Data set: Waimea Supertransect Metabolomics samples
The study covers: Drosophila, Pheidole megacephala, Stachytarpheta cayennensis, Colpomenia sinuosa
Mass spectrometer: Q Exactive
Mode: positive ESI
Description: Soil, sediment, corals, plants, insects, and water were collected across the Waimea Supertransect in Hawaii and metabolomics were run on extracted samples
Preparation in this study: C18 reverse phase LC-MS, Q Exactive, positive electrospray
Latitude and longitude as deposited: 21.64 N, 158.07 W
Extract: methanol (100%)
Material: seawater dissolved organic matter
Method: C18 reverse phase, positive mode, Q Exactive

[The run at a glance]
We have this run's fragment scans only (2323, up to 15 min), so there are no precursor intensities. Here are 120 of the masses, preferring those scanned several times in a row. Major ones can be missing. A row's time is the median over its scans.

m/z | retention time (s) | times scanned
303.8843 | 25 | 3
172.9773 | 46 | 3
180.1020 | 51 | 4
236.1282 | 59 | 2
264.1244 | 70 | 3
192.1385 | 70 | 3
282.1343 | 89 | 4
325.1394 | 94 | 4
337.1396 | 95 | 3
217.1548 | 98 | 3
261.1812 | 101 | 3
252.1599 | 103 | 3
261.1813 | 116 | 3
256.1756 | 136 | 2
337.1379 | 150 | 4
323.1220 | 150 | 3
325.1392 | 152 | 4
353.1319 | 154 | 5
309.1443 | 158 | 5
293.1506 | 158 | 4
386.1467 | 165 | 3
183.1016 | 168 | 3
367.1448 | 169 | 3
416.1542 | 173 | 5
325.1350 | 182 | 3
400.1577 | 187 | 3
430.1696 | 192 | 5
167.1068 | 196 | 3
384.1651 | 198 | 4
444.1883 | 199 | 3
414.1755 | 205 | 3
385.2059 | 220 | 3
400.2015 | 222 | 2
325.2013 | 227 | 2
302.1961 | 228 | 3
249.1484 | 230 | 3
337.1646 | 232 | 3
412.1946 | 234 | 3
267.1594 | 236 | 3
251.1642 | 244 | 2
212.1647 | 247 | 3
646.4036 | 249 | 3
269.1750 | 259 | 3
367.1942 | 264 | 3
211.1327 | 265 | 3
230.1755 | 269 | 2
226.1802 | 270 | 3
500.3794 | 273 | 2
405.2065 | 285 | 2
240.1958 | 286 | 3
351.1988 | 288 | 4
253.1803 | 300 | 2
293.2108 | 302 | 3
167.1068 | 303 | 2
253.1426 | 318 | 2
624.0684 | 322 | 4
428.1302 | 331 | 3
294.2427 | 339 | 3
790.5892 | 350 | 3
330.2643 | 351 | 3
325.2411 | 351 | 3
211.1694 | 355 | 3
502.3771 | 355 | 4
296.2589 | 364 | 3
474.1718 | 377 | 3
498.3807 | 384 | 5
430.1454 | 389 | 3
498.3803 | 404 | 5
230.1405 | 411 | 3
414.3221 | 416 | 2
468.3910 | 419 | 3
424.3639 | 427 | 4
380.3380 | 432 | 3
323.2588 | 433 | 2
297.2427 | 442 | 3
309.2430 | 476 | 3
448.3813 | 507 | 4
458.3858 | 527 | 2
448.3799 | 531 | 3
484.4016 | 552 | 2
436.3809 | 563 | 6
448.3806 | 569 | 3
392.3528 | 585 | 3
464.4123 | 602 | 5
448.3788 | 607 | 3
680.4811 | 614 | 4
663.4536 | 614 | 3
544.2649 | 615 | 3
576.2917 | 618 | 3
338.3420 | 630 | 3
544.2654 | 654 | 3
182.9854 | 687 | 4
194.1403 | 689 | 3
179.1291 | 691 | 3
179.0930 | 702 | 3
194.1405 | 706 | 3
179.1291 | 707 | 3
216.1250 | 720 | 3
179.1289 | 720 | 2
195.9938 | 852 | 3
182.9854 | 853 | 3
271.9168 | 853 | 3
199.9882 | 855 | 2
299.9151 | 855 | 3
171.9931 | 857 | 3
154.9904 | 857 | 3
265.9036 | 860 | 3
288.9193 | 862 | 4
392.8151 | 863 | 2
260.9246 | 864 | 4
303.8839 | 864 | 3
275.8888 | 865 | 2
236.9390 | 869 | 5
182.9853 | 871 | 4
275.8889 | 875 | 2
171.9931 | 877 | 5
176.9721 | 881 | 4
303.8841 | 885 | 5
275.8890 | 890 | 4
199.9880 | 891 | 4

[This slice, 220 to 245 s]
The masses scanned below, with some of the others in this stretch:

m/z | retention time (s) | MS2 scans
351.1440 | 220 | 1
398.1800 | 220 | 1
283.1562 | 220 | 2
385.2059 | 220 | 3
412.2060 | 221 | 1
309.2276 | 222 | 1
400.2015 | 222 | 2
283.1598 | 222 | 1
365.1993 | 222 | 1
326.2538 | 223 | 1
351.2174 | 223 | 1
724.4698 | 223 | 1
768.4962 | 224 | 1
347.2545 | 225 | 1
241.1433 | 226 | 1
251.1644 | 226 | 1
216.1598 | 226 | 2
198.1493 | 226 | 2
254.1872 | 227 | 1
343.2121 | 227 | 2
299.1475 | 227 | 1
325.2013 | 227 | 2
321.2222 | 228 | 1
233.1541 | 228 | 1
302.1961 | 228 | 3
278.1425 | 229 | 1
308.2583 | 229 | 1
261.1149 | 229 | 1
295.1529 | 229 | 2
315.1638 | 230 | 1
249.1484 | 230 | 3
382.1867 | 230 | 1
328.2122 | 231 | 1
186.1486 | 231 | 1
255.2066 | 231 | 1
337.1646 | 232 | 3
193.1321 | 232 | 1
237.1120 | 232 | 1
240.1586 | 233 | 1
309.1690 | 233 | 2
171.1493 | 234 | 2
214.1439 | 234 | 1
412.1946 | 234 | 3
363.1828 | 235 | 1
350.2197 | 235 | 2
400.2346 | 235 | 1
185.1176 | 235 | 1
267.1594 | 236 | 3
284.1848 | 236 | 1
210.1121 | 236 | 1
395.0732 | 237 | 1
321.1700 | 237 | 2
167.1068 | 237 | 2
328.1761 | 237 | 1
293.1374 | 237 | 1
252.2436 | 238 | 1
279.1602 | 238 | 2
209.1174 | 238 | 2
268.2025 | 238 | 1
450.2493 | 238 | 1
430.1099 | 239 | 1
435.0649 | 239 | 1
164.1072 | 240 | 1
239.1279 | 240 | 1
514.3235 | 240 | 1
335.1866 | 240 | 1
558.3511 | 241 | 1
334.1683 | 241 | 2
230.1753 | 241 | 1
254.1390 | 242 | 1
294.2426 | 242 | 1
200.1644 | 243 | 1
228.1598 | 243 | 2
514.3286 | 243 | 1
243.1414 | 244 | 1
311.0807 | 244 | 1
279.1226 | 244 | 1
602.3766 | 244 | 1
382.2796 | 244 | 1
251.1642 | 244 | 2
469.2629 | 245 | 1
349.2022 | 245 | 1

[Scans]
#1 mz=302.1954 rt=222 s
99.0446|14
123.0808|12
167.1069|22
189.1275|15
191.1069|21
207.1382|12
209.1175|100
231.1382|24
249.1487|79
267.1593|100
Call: Ion formula C15H28NO5+; adduct and structure open. Estimated probability 1.00.
Peaks:
- 99.0446 C5H7O2+
- 123.0808 C8H11O+ (C7H17NO4 lost)
- 167.1069 C10H15O2+ (C5H13NO3 lost)
- 189.1275 C13H17O+
- 191.1069 C12H15O2+
- 207.1382 C13H19O2+
- 209.1175 C12H17O3+
- 231.1382 C15H19O2+
- 249.1487 C15H21O3+ (2 H2O + NH3 lost)
- 267.1593 C15H23O4+ (H2O + NH3 lost)

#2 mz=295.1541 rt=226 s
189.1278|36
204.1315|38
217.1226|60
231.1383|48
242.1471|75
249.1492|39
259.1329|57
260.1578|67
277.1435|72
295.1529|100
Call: Losses from the precursor: H2O to 277.1435, 2 H2O to 259.1329, CH2O2 to 249.1492, CH2O2 + H2O to 231.1383.

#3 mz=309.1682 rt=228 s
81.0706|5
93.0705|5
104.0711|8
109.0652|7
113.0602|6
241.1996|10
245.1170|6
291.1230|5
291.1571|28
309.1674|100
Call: Small ions: 113.0602 C6H9O2+, 109.0652 C7H9O+, 104.0711 C4H10NO2+, 93.0705 C7H9+, 81.0706 C6H9+.

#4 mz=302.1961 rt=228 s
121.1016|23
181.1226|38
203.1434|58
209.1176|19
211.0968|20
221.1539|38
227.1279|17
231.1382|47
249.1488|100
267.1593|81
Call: Ion formula C15H28NO5+; adduct and structure open. Estimated probability 1.00.
Peaks:
- 121.1016 C9H13+ (C6H15NO5 lost)
- 181.1226 C11H17O2+ (C4H11NO3 lost)
- 203.1434 C14H19O+
- 209.1176 C12H17O3+
- 221.1539 C14H21O2+
- 227.1279 C12H19O4+ (C3H9NO lost)
- 231.1382 C15H19O2+
- 249.1488 C15H21O3+ (2 H2O + NH3 lost)
- 267.1593 C15H23O4+ (H2O + NH3 lost)

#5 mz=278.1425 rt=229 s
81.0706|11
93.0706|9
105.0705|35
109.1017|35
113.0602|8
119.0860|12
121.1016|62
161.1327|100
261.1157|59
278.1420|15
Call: C12H24NO4S+; most likely C12H20O4S as [M+NH4]+. No structure assigned. Estimated probability 0.86.
Peaks:
- 81.0706 C6H9+ (C6H15NO4S lost)
- 93.0706 C7H9+
- 105.0705 C8H9+
- 109.1017 C8H13+ (C4H11NO4S lost)
- 113.0602 C6H9O2+ (C6H15NO2S lost)
- 119.0860 C9H11+
- 121.1016 C9H13+
- 261.1157 C12H21O4S+ (NH3 lost)
- 278.1420 precursor

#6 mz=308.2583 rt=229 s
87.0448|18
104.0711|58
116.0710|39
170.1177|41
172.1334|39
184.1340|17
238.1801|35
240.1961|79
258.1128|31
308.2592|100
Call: Ion formula C19H34NO2+; adduct and structure open. Estimated probability 1.00.
Peaks:
- 87.0448 C4H7O2+
- 104.0711 C4H10NO2+
- 116.0710 C5H10NO2+ (C14H24 lost)
- 170.1177 C9H16NO2+ (C10H18 lost)
- 172.1334 C9H18NO2+ (C10H16 lost)
- 184.1340 C10H18NO2+ (C9H16 lost)
- 240.1961 C14H26NO2+ (C5H8 lost)
- 308.2592 precursor

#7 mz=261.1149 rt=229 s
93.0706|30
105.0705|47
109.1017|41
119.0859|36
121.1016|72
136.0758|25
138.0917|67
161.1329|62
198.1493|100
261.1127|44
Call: Small ions: 121.1016 C9H13+, 119.0859 C9H11+, 109.1017 C8H13+, 105.0705 C8H9+, 93.0706 C7H9+.

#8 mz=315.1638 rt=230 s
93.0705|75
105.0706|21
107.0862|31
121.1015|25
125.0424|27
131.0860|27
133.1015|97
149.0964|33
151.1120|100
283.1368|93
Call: Ion formula probably C16H27O4S+. Estimated probability 0.51.
Peaks:
- 93.0705 C7H9+
- 105.0706 C8H9+
- 107.0862 C8H11+
- 121.1015 C9H13+ (C7H14O4S lost)
- 125.0424 C7H9S+ (C9H18O4 lost)
- 131.0860 C10H11+
- 133.1015 C10H13+ (C6H14O4S lost)
- 149.0964 C10H13O+ (C6H14O3S lost)
- 151.1120 C10H15O+ (C6H12O3S lost)
- 283.1368 C15H23O3S+ (CH4O lost)

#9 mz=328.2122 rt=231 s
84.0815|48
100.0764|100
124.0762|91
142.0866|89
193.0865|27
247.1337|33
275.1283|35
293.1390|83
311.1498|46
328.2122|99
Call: Ion formula C17H30NO5+; adduct and structure open. Estimated probability 0.93.
Peaks:
- 84.0815 C5H10N+
- 100.0764 C5H10NO+
- 124.0762 C7H10NO+
- 142.0866 C7H12NO2+ (C10H18O3 lost)
- 247.1337 C15H19O3+
- 328.2122 precursor

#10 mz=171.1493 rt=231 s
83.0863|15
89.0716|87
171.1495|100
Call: C9H19N2O+; most likely C9H18N2O as [M+H]+. No structure assigned. Estimated probability 0.93.
Peaks:
- 83.0863 C6H11+ (C3H8N2O lost)
- 89.0716 C3H9N2O+ (C6H10 lost)
- 171.1495 precursor
Possible structures for C9H18N2O [M+H]+ (probability):
- 2-amino-N-cyclohexylpropanamide, CC(N)C(=O)NC1CCCCC1, p=0.07
- 2-(methylamino)-N-(1-methylcyclopentyl)acetamide, CNCC(=O)NC1(C)CCCC1, p=0.04
- 1-Cyclohexyl-3-ethylurea, CCNC(=O)NC1CCCCC1, p=0.04
- none of these, p=0.85

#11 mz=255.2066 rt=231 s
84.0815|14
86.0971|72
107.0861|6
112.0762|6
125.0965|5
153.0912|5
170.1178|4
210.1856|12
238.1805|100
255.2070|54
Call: Ion formula probably C14H27N2O2+. Estimated probability 0.90.
Peaks:
- 84.0815 C5H10N+ (C9H17NO2 lost)
- 86.0971 C5H12N+ (C9H15NO2 lost)
- 107.0861 C8H11+ (C6H16N2O2 lost)
- 112.0762 C6H10NO+ (C8H17NO lost)
- 125.0965 C8H13O+ (C6H14N2O lost)
- 153.0912 C9H13O2+ (C5H14N2 lost)
- 210.1856 C13H24NO+ (CH3NO lost)
- 238.1805 C14H24NO2+ (NH3 lost)
- 255.2070 precursor

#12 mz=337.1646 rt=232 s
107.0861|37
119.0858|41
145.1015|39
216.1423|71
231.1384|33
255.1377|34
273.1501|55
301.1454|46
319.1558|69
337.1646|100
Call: C18H25O6+; most likely C18H24O6 as [M+H]+. No structure assigned. Estimated probability 0.90.
Peaks:
- 107.0861 C8H11+
- 119.0858 C9H11+
- 145.1015 C11H13+ (C7H12O6 lost)
- 231.1384 C15H19O2+ (C3H6O4 lost)
- 273.1501 C17H21O3+ (CH2O2 + H2O lost)
- 301.1454 C18H21O4+ (2 H2O lost)
- 319.1558 C18H23O5+ (H2O lost)
- 337.1646 precursor

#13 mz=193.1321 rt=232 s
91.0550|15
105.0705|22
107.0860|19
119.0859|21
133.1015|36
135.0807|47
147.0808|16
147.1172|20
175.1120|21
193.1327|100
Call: Ion formula probably C9H18N2NaO+. Another ion of the same compound would help confirm this.

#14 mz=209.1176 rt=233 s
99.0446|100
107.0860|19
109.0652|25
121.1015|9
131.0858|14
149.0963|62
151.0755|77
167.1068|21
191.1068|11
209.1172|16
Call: Ion formula C12H17O3+; adduct and structure open. Estimated probability 1.00.
Peaks:
- 99.0446 C5H7O2+ (C7H10O lost)
- 107.0860 C8H11+ (C4H6O3 lost)
- 109.0652 C7H9O+ (C5H8O2 lost)
- 121.1015 C9H13+ (C3H4O3 lost)
- 131.0858 C10H11+ (C2H6O3 lost)
- 149.0963 C10H13O+ (C2H4O2 lost)
- 151.0755 C9H11O2+ (C3H6O lost)
- 167.1068 C10H15O2+ (C2H2O lost)
- 191.1068 C12H15O2+ (H2O lost)
- 209.1172 precursor

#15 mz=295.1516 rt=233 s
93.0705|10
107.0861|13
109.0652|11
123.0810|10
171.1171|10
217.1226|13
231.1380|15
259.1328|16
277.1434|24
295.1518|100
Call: Ion formula probably C12H19N6O3+. The call may need more than this one scan. Estimated probability 0.74.
Peaks:
- 93.0705 C7H9+
- 107.0861 C8H11+ (C4H8N6O3 lost)
- 109.0652 C7H9O+ (C5H10N6O2 lost)
- 123.0810 C8H11O+ (C4H8N6O2 lost)
- 295.1518 precursor

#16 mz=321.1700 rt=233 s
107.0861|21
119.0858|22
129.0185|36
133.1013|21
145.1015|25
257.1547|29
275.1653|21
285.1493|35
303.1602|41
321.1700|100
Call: C18H25O5+; most likely C18H24O5 as [M+H]+. No structure assigned. Estimated probability 0.87.
Peaks:
- 107.0861 C8H11+
- 119.0858 C9H11+
- 129.0185 C5H5O4+ (C13H20O lost)
- 133.1013 C10H13+ (C8H12O5 lost)
- 145.1015 C11H13+ (C7H12O5 lost)
- 257.1547 C17H21O2+ (CH2O2 + H2O lost)
- 275.1653 C17H23O3+ (CH2O2 lost)
- 285.1493 C18H21O3+ (2 H2O lost)
- 303.1602 C18H23O4+ (H2O lost)
- 321.1700 precursor

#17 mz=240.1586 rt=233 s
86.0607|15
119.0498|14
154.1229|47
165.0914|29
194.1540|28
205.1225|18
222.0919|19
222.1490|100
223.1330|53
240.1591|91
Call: Losses from the precursor: NH3 to 223.1330, H2O to 222.1490, H2O + NH3 to 205.1225, CH2O2 to 194.1540. Small ions: 86.0607 C4H8NO+.

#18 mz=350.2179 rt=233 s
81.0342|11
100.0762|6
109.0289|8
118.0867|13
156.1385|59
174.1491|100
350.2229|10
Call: Formula candidates: C16H32NO7+, score 0.89. Under C16H32NO7+: fragment formulas: 174.1491 C9H20NO2+, 156.1385 C9H18NO+, 109.0289 C6H5O2+, 81.0342 C5H5O+.

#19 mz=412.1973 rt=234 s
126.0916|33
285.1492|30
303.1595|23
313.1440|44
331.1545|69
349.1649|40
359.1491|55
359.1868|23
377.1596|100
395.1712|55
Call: Ion formula C20H30NO8+; adduct and structure open. A better scan would help confirm this. Estimated probability 0.97.
Peaks:
- 285.1492 C18H21O3+
- 303.1595 C18H23O4+ (C2H7NO4 lost)
- 313.1440 C19H21O4+
- 331.1545 C19H23O5+
- 349.1649 C19H25O6+ (CH5NO2 lost)
- 359.1491 C20H23O6+ (2 H2O + NH3 lost)
- 377.1596 C20H25O7+ (H2O + NH3 lost)
- 395.1712 C20H27O8+ (NH3 lost)

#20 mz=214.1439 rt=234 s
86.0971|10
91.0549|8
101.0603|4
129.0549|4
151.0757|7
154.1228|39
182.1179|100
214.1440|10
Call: C11H20NO3+; most likely C11H19NO3 as [M+H]+. No structure assigned. Estimated probability 0.94.
Peaks:
- 86.0971 C5H12N+ (C6H8O3 lost)
- 91.0549 C7H7+
- 151.0757 C9H11O2+
- 154.1228 C9H16NO+ (C2H4O2 lost)
- 182.1179 C10H16NO2+ (CH4O lost)
- 214.1440 precursor
Possible structures for C11H19NO3 [M+H]+ (probability):
- methyl 5-oxo-5-piperidin-1-ylpentanoate, COC(=O)CCCC(=O)N1CCCCC1, p=0.15
- none of these, p=0.85

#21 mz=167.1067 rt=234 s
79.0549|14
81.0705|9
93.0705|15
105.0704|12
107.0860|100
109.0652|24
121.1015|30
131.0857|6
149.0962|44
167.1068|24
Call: Ion formula C10H15O2+; adduct and structure open. Estimated probability 1.00.
Peaks:
- 79.0549 C6H7+ (C4H8O2 lost)
- 81.0705 C6H9+ (C4H6O2 lost)
- 93.0705 C7H9+ (C3H6O2 lost)
- 105.0704 C8H9+ (C2H6O2 lost)
- 107.0860 C8H11+ (C2H4O2 lost)
- 109.0652 C7H9O+ (C3H6O lost)
- 121.1015 C9H13+ (CH2O2 lost)
- 131.0857 C10H11+ (2 H2O lost)
- 149.0962 C10H13O+ (H2O lost)
- 167.1068 precursor

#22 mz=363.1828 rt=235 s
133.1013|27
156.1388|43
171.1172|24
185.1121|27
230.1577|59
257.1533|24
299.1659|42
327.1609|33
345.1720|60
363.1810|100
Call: Ion formula probably C20H27O6+. Estimated probability 0.80.
Peaks:
- 133.1013 C10H13+
- 171.1172 C13H15+ (C7H12O6 lost)
- 299.1659 C19H23O3+ (CH2O2 + H2O lost)
- 327.1609 C20H23O4+ (2 H2O lost)
- 345.1720 C20H25O5+ (H2O lost)
- 363.1810 precursor

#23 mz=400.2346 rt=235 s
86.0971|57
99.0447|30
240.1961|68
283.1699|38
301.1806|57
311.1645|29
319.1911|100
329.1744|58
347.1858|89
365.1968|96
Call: Ion formula C20H34NO7+; adduct and structure open. Estimated probability 0.99.
Peaks:
- 99.0447 C5H7O2+
- 240.1961 C14H26NO2+ (C6H8O5 lost)
- 283.1699 C19H23O2+
- 301.1806 C19H25O3+
- 311.1645 C20H23O3+
- 319.1911 C19H27O4+
- 347.1858 C20H27O5+ (2 H2O + NH3 lost)
- 365.1968 C20H29O6+ (H2O + NH3 lost)

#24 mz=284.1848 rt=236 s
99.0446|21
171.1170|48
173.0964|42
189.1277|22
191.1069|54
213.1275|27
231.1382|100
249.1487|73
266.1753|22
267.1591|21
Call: Ion formula C15H26NO4+; adduct and structure open. Estimated probability 1.00.
Peaks:
- 99.0446 C5H7O2+ (C10H19NO2 lost)
- 171.1170 C13H15+
- 173.0964 C12H13O+
- 189.1277 C13H17O+
- 191.1069 C12H15O2+
- 213.1275 C15H17O+
- 231.1382 C15H19O2+ (2 H2O + NH3 lost)
- 249.1487 C15H21O3+ (H2O + NH3 lost)
- 266.1753 C15H24NO3+ (H2O lost)

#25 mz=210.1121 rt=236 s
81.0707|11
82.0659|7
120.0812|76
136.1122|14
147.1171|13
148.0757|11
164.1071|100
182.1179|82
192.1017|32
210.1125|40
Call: C11H16NO3+; most likely C11H15NO3 as [M+H]+. No structure assigned. Estimated probability 0.84.
Peaks:
- 81.0707 C6H9+ (C5H7NO3 lost)
- 82.0659 C5H8N+ (C6H8O3 lost)
- 120.0812 C8H10N+ (C3H6O3 lost)
- 136.1122 C9H14N+ (C2H2O3 lost)
- 148.0757 C9H10NO+ (C2H6O2 lost)
- 164.1071 C10H14NO+ (CH2O2 lost)
- 182.1179 C10H16NO2+ (CO lost)
- 210.1125 precursor

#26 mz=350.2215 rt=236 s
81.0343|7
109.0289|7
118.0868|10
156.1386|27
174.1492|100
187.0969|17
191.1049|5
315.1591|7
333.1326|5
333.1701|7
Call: Small ions: 118.0868 C5H12NO2+, 109.0289 C6H5O2+, 81.0343 C5H5O+.

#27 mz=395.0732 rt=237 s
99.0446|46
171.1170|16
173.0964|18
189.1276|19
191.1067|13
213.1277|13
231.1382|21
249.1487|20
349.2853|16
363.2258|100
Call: Small ions: 171.1170 C13H15+, 99.0446 C5H7O2+.

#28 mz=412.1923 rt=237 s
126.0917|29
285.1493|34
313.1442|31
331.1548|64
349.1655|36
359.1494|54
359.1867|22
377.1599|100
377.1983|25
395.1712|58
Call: Small ions: 126.0917 C7H12NO+.

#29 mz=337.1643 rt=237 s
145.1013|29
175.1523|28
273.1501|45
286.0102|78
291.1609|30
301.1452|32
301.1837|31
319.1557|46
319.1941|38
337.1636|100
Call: Losses from the precursor: H2O to 319.1557, 2 H2O to 301.1452, CH2O2 to 291.1609, CH2O2 + H2O to 273.1501. Small ions: 145.1013 C11H13+.

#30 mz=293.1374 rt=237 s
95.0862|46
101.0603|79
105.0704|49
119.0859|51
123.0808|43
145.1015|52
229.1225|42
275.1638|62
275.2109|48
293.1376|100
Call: Ion formula probably C16H21O5+. Estimated probability 0.65.
Peaks:
- 95.0862 C7H11+ (C9H10O5 lost)
- 101.0603 C5H9O2+ (C11H12O3 lost)
- 105.0704 C8H9+ (C8H12O5 lost)
- 119.0859 C9H11+ (C7H10O5 lost)
- 123.0808 C8H11O+ (C8H10O4 lost)
- 145.1015 C11H13+ (C5H8O5 lost)
- 229.1225 C15H17O2+ (CH2O2 + H2O lost)
- 293.1376 precursor

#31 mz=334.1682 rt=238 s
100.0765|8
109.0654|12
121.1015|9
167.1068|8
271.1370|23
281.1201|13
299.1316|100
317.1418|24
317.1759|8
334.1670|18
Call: C15H28NO5S+; most likely C15H24O5S as [M+NH4]+. No structure assigned. Estimated probability 0.94.
Peaks:
- 109.0654 C7H9O+
- 121.1015 C9H13+
- 167.1068 C10H15O2+ (C5H13NO3S lost)
- 271.1370 C14H23O3S+ (CH5NO2 lost)
- 299.1316 C15H23O4S+ (H2O + NH3 lost)
- 334.1670 precursor

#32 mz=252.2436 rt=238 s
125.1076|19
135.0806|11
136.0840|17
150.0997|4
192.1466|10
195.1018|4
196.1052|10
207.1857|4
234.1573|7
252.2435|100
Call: C15H30N3+; most likely C15H29N3 as [M+H]+. No structure assigned.

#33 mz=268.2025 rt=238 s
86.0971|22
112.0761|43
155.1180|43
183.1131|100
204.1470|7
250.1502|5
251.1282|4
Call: C14H26N3O2+; most likely C14H25N3O2 as [M+H]+. No structure assigned. Estimated probability 0.96.
Peaks:
- 86.0971 C5H12N+ (C9H14N2O2 lost)
- 112.0761 C6H10NO+ (C8H16N2O lost)
- 155.1180 C8H15N2O+ (C6H11NO lost)
- 183.1131 C9H15N2O2+ (C5H11N lost)
Possible structures for C14H25N3O2 [M+H]+ (probability):
- CC(NC(=O)N1CCCCC1)C(=O)N1CCCCC1, p=0.32
- none of these, p=0.68

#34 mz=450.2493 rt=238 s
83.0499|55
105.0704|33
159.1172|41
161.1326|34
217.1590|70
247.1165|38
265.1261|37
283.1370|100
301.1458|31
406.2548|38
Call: Ion formula probably C24H36NO7+. Estimated probability 0.61.
Peaks:
- 83.0499 C5H7O+
- 105.0704 C8H9+
- 159.1172 C12H15+
- 161.1326 C12H17+
- 217.1590 C15H21O+
- 301.1458 C18H21O4+ (C6H15NO3 lost)

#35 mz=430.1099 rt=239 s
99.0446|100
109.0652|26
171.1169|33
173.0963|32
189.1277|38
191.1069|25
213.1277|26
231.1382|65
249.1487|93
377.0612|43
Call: Small ions: 171.1169 C13H15+, 109.0652 C7H9O+, 99.0446 C5H7O2+. Formula candidates: C17H24N3O6S2+, score 0.14.

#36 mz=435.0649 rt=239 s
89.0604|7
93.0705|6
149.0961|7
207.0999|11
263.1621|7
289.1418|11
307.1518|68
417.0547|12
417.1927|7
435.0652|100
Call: Losses from the precursor: H2O to 417.0547. Small ions: 93.0705 C7H9+, 89.0604 C4H9O2+.

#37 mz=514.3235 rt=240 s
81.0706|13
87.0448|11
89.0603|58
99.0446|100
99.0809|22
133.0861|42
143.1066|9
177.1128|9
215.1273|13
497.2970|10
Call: C23H48NO11+; most likely C23H44O11 as [M+NH4]+. No structure assigned. Estimated probability 0.93.
Peaks:
- 81.0706 C6H9+
- 87.0448 C4H7O2+
- 89.0603 C4H9O2+
- 99.0446 C5H7O2+
- 99.0809 C6H11O+
- 133.0861 C6H13O3+
- 143.1066 C8H15O2+
- 177.1128 C8H17O4+
- 497.2970 C23H45O11+ (NH3 lost)

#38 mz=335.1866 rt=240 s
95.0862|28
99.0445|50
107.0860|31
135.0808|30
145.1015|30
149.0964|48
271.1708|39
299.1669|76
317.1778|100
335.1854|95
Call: Ion formula C19H27O5+; adduct and structure open. Estimated probability 1.00.
Peaks:
- 95.0862 C7H11+
- 99.0445 C5H7O2+
- 107.0860 C8H11+
- 135.0808 C9H11O+
- 145.1015 C11H13+ (C8H14O5 lost)
- 149.0964 C10H13O+ (C9H14O4 lost)
- 271.1708 C18H23O2+ (CH2O2 + H2O lost)
- 335.1854 precursor

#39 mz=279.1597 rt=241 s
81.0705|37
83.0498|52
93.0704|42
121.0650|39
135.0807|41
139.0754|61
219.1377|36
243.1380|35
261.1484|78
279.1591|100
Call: Ion formula probably C14H24NaO4+. Estimated probability 0.73.
Peaks:
- 81.0705 C6H9+ (C8H15NaO4 lost)
- 83.0498 C5H7O+ (C9H17NaO3 lost)
- 93.0704 C7H9+ (C7H15NaO4 lost)
- 121.0650 C8H9O+
- 135.0807 C9H11O+
- 139.0754 C8H11O2+ (C6H13NaO2 lost)
- 261.1484 C14H22NaO3+ (H2O lost)
- 279.1591 precursor

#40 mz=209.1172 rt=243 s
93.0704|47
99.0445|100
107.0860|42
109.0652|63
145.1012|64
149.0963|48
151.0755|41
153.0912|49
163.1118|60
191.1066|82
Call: Ion formula C12H17O3+; adduct and structure open. Estimated probability 1.00.
Peaks:
- 93.0704 C7H9+ (C5H8O3 lost)
- 99.0445 C5H7O2+ (C7H10O lost)
- 107.0860 C8H11+ (C4H6O3 lost)
- 109.0652 C7H9O+ (C5H8O2 lost)
- 145.1012 C11H13+ (CH2O2 + H2O lost)
- 149.0963 C10H13O+ (C2H4O2 lost)
- 151.0755 C9H11O2+ (C3H6O lost)
- 153.0912 C9H13O2+ (C3H4O lost)
- 163.1118 C11H15O+ (CH2O2 lost)
- 191.1066 C12H15O2+ (H2O lost)

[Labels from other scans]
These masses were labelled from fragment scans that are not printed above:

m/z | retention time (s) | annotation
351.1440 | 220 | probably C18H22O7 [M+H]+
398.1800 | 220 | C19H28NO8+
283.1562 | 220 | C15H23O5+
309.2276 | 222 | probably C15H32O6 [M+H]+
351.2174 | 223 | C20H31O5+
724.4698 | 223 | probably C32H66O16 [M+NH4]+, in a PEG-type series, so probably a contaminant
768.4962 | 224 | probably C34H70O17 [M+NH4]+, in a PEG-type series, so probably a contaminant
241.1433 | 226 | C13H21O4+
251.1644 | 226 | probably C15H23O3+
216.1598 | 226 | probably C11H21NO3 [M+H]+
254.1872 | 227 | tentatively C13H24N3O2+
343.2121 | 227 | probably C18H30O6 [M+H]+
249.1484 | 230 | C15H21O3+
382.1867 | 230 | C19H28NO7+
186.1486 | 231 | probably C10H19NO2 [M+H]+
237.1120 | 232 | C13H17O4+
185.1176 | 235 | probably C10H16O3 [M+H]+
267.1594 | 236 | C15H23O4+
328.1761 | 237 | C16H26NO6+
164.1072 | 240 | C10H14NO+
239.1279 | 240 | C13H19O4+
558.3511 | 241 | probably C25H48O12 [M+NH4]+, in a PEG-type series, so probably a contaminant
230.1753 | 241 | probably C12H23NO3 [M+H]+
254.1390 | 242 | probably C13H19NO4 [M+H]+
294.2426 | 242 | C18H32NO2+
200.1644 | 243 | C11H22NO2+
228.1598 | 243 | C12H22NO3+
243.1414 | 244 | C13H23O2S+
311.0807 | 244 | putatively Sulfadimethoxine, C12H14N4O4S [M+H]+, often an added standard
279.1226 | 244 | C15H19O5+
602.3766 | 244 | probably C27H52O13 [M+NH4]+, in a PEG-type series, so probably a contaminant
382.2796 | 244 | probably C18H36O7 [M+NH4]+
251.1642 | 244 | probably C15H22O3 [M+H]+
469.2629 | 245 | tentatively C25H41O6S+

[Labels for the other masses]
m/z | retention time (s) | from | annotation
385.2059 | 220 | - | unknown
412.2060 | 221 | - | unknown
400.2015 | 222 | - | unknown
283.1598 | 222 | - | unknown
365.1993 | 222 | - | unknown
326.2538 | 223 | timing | probably [M+NH4]+ of the molecule that gives 309.2276 (C15H32O6)
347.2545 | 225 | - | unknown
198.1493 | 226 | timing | probably [M+H-H2O]+ of the molecule that gives 216.1598 (C11H21NO3)
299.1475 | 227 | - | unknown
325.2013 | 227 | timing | probably [M+H-H2O]+ of the molecule that gives 343.2121 (C18H30O6)
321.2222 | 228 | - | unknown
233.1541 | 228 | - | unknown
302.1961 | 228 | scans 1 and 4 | C15H28NO5+
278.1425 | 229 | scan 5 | probably C12H20O4S [M+NH4]+
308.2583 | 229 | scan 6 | C19H34NO2+
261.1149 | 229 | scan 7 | unknown
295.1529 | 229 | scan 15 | tentatively C12H19N6O3+
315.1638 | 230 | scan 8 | tentatively C16H27O4S+
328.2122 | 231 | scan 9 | C17H30NO5+
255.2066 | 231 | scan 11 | tentatively C14H27N2O2+
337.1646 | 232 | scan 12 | probably C18H24O6 [M+H]+
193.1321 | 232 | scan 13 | tentatively C9H18N2NaO+
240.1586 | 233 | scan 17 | unknown
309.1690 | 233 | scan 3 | unknown
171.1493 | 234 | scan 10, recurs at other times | probably C9H18N2O [M+H]+ (perhaps background, or a peak's tail)
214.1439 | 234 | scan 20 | probably C11H19NO3 [M+H]+
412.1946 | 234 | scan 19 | probably C20H30NO8+
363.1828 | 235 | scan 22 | tentatively C20H27O6+
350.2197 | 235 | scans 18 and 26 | unknown
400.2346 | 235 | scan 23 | C20H34NO7+
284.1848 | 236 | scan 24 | C15H26NO4+
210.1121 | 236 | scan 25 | probably C11H15NO3 [M+H]+
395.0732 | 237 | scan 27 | unknown
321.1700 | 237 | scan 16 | probably C18H24O5 [M+H]+
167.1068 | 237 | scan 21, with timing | probably [M+H-H2O]+ of the molecule that gives 185.1176 (C10H16O3)
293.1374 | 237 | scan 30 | tentatively C16H21O5+
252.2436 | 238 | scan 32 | probably C15H29N3 [M+H]+
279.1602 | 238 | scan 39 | tentatively C14H24NaO4+
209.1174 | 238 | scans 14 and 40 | C12H17O3+
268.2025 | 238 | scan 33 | probably C14H25N3O2 [M+H]+
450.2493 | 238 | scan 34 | tentatively C24H36NO7+
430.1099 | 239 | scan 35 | unknown
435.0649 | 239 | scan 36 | unknown
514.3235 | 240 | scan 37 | probably C23H44O11 [M+NH4]+, in a PEG-type series, so probably a contaminant
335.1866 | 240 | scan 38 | C19H27O5+
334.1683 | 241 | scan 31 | probably C15H24O5S [M+NH4]+
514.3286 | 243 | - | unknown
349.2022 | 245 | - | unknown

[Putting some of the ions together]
- At 222 s, 2 masses probably come from one molecule, C15H32O6: 309.2276 [M+H]+ and 326.2538 [M+NH4]+.
- At 226 s, 2 masses probably come from one molecule, C11H21NO3: 216.1598 [M+H]+ and 198.1493 [M+H-H2O]+.
- At 227 s, 2 masses probably come from one molecule, C18H30O6: 343.2121 [M+H]+ and 325.2013 [M+H-H2O]+.
- At 235 s, 2 masses probably come from one molecule, C10H16O3: 185.1176 [M+H]+ and 167.1068 [M+H-H2O]+.